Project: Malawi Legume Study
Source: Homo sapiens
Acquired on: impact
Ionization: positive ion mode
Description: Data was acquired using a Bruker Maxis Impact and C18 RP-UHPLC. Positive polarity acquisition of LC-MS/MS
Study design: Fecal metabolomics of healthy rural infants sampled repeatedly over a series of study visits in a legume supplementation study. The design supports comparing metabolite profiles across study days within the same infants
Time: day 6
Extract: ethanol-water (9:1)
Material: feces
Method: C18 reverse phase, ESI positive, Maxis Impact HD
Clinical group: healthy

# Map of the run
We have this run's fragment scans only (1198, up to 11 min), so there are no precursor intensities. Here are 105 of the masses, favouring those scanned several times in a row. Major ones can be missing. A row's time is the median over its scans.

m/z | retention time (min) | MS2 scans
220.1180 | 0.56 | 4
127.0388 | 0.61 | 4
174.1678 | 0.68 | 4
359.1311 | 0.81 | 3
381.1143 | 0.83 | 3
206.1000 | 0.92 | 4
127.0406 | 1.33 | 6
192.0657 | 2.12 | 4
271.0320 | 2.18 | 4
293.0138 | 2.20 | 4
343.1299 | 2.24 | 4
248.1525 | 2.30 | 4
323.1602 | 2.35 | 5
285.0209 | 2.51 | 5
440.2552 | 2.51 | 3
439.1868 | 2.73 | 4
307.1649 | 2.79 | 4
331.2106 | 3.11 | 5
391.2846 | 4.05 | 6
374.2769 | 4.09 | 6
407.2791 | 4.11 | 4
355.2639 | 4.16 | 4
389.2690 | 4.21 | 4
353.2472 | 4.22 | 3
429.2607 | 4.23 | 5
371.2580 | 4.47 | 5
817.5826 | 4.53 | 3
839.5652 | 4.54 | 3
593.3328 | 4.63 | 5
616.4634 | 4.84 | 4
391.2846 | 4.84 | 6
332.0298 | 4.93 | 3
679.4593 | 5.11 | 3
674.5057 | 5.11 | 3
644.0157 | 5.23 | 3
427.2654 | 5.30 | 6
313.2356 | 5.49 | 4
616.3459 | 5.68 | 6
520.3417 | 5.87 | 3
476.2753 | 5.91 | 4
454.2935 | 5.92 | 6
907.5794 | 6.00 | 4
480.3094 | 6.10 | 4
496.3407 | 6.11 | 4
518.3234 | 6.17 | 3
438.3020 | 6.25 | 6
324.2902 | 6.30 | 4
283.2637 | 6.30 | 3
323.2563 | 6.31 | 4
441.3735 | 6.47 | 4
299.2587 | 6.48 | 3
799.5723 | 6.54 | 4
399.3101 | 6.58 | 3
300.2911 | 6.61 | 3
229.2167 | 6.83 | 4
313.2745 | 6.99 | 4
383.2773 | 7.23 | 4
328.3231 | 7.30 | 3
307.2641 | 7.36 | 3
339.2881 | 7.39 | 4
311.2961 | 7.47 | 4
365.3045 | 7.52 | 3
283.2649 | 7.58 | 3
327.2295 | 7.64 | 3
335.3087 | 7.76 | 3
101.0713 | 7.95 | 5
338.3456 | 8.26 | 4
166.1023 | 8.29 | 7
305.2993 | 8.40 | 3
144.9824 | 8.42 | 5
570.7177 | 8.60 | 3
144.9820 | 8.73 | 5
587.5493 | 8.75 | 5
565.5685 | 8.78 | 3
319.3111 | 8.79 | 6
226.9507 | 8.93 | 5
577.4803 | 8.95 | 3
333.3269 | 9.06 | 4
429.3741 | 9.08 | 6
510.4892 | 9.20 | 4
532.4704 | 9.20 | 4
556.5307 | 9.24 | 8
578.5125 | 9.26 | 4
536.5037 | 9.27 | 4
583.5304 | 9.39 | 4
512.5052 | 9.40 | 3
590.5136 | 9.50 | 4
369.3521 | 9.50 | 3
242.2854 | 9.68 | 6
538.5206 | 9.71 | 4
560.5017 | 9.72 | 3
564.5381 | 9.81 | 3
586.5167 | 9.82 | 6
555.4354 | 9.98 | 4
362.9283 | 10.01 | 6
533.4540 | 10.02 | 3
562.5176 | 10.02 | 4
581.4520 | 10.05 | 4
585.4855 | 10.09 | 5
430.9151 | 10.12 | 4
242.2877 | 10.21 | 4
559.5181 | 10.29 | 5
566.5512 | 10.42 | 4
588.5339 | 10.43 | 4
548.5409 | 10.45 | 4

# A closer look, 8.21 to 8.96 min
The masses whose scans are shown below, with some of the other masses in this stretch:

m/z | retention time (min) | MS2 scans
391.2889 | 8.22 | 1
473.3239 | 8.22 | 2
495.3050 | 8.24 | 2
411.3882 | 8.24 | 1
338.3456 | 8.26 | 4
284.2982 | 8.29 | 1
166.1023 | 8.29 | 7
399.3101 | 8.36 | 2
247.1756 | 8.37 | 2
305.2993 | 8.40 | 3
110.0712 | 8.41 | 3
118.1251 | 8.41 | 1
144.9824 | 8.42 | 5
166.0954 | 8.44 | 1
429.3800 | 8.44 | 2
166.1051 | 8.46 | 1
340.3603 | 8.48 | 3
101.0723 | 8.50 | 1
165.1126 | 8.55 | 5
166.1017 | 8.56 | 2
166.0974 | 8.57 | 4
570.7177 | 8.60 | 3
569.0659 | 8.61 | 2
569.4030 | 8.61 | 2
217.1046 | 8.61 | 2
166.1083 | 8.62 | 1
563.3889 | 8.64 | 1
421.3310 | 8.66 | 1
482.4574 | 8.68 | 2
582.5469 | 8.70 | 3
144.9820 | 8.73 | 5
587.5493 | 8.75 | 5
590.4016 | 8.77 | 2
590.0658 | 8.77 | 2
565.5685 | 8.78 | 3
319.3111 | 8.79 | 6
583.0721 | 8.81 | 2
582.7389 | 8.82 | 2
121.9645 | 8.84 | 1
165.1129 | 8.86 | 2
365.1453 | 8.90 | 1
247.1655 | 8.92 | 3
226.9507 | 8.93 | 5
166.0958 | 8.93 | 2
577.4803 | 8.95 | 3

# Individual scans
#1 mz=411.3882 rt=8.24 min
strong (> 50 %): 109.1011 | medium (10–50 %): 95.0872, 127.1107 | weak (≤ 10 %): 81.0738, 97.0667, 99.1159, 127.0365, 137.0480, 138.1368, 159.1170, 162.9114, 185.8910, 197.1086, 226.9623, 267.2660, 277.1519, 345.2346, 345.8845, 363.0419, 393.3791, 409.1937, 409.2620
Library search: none. Formula: undetermined. By mass alone: 159.1170 C12H15+, 109.1011 C8H13+, 99.1159 C7H15+.

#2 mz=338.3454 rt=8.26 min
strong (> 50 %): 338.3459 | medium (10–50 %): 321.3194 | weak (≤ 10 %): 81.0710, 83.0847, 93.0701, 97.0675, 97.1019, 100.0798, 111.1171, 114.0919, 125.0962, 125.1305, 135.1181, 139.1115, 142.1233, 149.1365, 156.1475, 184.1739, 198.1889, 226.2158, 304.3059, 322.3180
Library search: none. Formula: undetermined. Mass differences fit NH3 to 321.3194. By mass alone: 135.1181 C10H15+, 111.1171 C8H15+, 97.1019 C7H13+, 93.0701 C7H9+, 83.0847 C6H11+, 81.0710 C6H9+.

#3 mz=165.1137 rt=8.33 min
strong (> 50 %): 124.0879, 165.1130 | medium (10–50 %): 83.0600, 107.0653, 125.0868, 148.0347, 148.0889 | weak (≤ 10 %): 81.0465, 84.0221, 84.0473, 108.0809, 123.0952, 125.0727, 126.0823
Best ion formula, uncertain: C8H13N4+. A better scan would help confirm this. Estimated probability 0.82.
Peaks:
83.0600 C4H7N2+
108.0809 C7H10N+
124.0879 C6H10N3+
165.1130 C8H13N4+ precursor

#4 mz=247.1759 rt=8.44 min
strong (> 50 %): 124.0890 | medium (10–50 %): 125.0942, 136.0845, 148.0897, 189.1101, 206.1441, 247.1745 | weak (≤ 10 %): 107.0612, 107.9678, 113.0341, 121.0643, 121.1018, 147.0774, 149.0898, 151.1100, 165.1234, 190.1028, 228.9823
Possibly a dimer of the ion at 124.0890. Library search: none. Formula candidates: C10H23N4O3+ 0.24.

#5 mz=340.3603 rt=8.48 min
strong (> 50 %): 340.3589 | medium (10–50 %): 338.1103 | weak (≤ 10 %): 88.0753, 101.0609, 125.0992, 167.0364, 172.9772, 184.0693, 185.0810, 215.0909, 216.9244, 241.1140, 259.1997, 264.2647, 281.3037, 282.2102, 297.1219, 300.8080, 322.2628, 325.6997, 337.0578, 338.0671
Best ion formula, uncertain: C22H46NO+. A better scan would help confirm this.

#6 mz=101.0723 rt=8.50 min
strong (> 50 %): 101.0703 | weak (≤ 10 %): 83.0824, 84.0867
Best ion formula, uncertain: C4H9N2O+.

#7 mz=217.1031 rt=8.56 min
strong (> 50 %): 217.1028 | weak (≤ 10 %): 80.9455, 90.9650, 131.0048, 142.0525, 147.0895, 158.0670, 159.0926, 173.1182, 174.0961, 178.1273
Reads as inorganic or metal-containing ion. A better scan would help confirm this. Estimated probability 0.62.

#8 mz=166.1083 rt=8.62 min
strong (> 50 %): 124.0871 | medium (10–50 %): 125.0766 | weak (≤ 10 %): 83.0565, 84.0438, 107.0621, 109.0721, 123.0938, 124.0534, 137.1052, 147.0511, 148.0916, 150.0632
Best ion formula, uncertain: C7H12N5+. A better scan would help confirm this. Estimated probability 0.64.
Structure candidates for C7H11N5 [M+H]+, most likely first:
12% 2-(4,6-dimethylpyrimidin-2-yl)guanidine, Cc1cc(C)nc(N=C(N)N)n1
4% 2-(2,6-dimethylpyrimidin-4-yl)guanidine, Cc1cc(N=C(N)N)nc(C)n1
84% not listed
Peaks:
124.0871 C6H10N3+

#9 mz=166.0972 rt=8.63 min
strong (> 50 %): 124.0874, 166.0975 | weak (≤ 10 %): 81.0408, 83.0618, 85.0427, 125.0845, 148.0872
Best ion formula, uncertain: C8H12N3O+. A better scan would help confirm this. Estimated probability 0.67.
Structure candidates for C8H11N3O [M+H]+, most likely first:
5% N-(2,5-dimethylpyrimidin-4-yl)acetamide, CC(=O)Nc1nc(C)ncc1C (in silico)
4% N-(2,6-dimethylpyrimidin-4-yl)acetamide, CC(=O)Nc1cc(C)nc(C)n1 (in silico)
4% N-(4,6-dimethylpyrimidin-2-yl)acetamide, CC(=O)Nc1nc(C)cc(C)n1
87% not listed
Peaks:
124.0874 C6H10N3+
148.0872 C8H10N3+
166.0975 C8H12N3O+ precursor

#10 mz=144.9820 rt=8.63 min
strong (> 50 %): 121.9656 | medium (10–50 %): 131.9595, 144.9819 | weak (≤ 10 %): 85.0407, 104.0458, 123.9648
Reads as inorganic or metal-containing ion. Estimated probability 0.80.

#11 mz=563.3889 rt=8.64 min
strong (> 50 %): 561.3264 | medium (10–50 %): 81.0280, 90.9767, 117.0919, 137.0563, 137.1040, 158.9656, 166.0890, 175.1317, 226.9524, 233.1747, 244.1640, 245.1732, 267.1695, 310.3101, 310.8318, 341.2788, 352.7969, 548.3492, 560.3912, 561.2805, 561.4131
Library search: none. Formula: undetermined. By mass alone: 117.0919 C6H13O2+.

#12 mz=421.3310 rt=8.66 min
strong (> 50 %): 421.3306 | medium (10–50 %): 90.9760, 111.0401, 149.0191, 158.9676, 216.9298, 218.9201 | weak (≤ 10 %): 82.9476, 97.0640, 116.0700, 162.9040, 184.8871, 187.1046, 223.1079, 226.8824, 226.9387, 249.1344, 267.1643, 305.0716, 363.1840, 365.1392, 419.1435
Best ion formula, uncertain: C26H45O4+. A better scan would help confirm this.

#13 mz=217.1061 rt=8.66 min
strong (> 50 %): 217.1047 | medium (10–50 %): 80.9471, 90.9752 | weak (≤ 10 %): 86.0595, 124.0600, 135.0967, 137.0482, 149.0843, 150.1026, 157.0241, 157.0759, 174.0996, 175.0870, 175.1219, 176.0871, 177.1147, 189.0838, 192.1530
Reads as inorganic or metal-containing ion. A better scan would help confirm this. Estimated probability 0.74.

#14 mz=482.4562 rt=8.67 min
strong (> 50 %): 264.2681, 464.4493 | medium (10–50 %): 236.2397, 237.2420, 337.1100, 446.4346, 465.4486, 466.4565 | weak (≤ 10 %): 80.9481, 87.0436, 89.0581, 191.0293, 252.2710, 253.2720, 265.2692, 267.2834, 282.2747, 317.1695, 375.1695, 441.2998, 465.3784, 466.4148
Best ion formula, uncertain: C30H60NO3+. Another ion of the same compound would help confirm this. Estimated probability 0.71.
Peaks:
87.0436 C4H7O2+
264.2681 C18H34N+
446.4346 C30H56NO+
464.4493 C30H58NO2+

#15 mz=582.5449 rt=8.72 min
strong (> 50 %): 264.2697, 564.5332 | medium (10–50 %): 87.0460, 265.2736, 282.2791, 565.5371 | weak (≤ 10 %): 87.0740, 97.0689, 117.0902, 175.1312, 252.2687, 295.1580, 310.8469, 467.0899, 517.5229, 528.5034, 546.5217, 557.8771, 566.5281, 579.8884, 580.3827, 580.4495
Likely formula C36H71NO4 ([M+H]+, ion C36H72NO4+). Estimated probability 0.93. Class: Sphingolipids.
Peaks:
117.0902 C6H13O2+
252.2687 C17H34N+
264.2697 C18H34N+
282.2791 C18H36NO+
546.5217 C36H68NO2+
564.5332 C36H70NO3+

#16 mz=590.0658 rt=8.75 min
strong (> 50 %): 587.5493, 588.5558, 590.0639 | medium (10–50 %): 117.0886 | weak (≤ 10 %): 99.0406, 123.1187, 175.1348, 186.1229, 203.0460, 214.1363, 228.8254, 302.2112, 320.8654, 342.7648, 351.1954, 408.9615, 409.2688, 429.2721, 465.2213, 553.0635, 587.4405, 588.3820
Reads as inorganic or metal-containing ion. Estimated probability 0.80.

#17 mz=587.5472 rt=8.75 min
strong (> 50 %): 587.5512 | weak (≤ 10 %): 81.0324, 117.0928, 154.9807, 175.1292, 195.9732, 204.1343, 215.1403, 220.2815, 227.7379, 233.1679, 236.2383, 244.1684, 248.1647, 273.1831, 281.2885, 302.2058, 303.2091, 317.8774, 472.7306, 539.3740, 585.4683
Best ion formula, uncertain: C36H72N2NaO2+. Another ion of the same compound would help confirm this.

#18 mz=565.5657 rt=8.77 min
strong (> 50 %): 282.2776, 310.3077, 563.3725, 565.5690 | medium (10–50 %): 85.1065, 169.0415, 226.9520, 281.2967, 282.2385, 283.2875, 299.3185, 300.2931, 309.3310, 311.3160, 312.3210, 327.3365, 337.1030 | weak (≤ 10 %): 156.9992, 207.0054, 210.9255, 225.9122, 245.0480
Composition C36H73N2O2+; not identified further. A better scan would help confirm this.

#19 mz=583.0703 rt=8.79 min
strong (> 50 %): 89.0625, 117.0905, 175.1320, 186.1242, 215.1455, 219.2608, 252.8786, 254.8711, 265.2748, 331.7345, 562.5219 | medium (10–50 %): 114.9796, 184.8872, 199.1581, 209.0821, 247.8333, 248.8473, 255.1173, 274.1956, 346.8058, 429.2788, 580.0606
Reads as inorganic or metal-containing ion. A better scan would help confirm this. Estimated probability 0.61.

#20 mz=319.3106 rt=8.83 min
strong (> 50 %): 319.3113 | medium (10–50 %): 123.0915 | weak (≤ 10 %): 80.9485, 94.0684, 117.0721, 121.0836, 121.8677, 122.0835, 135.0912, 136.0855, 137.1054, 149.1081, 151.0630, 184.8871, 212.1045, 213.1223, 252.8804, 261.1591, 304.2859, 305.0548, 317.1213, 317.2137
Likely formula C21H38N2 ([M+H]+, ion C21H39N2+). Estimated probability 0.81.
Peaks:
123.0915 C7H11N2+
135.0912 C8H11N2+
149.1081 C9H13N2+
319.3113 C21H39N2+ precursor

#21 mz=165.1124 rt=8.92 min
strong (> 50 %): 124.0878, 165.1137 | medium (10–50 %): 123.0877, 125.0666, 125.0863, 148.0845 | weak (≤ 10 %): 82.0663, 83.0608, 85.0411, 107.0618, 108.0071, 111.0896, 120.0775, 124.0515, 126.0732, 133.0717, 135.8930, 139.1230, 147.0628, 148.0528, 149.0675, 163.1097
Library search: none. Formula: undetermined. By mass alone: 83.0608 C4H7N2+, 82.0663 C5H8N+.

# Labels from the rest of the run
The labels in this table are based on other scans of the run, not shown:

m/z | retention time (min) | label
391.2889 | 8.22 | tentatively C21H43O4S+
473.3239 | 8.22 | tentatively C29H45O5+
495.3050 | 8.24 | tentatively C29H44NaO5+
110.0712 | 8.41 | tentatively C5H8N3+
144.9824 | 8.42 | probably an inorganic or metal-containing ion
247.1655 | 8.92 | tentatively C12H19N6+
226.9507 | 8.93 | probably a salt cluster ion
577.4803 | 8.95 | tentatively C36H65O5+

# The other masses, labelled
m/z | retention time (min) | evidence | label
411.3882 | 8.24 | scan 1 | unknown
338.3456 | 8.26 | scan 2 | unknown
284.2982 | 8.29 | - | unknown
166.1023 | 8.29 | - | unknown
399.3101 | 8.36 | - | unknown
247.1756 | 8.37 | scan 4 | unknown
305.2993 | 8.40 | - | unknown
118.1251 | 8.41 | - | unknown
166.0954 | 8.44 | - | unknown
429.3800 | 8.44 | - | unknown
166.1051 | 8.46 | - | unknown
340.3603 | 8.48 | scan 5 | tentatively C22H46NO+
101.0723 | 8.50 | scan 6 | tentatively C4H9N2O+
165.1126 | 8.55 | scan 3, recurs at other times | tentatively C8H13N4+ (perhaps background, or a peak's tail)
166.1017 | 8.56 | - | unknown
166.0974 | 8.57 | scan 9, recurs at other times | tentatively C8H12N3O+ (perhaps background, or a peak's tail)
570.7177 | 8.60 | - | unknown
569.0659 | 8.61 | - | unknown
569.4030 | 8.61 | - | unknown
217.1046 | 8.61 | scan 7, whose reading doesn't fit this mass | unknown
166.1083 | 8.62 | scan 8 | tentatively C7H12N5+
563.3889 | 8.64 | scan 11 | unknown
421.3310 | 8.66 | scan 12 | tentatively C26H45O4+
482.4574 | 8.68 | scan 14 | tentatively C30H60NO3+
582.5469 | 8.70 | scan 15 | probably C36H71NO4 [M+H]+
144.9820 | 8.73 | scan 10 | probably an inorganic or metal-containing ion
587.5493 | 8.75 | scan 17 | tentatively C36H72N2NaO2+
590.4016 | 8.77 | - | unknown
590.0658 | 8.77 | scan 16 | probably an inorganic or metal-containing ion
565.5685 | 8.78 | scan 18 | probably C36H73N2O2+
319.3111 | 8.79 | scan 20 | probably C21H38N2 [M+H]+
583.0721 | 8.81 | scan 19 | probably an inorganic or metal-containing ion
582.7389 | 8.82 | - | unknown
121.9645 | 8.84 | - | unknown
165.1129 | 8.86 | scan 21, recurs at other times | unknown (perhaps background, or a peak's tail)
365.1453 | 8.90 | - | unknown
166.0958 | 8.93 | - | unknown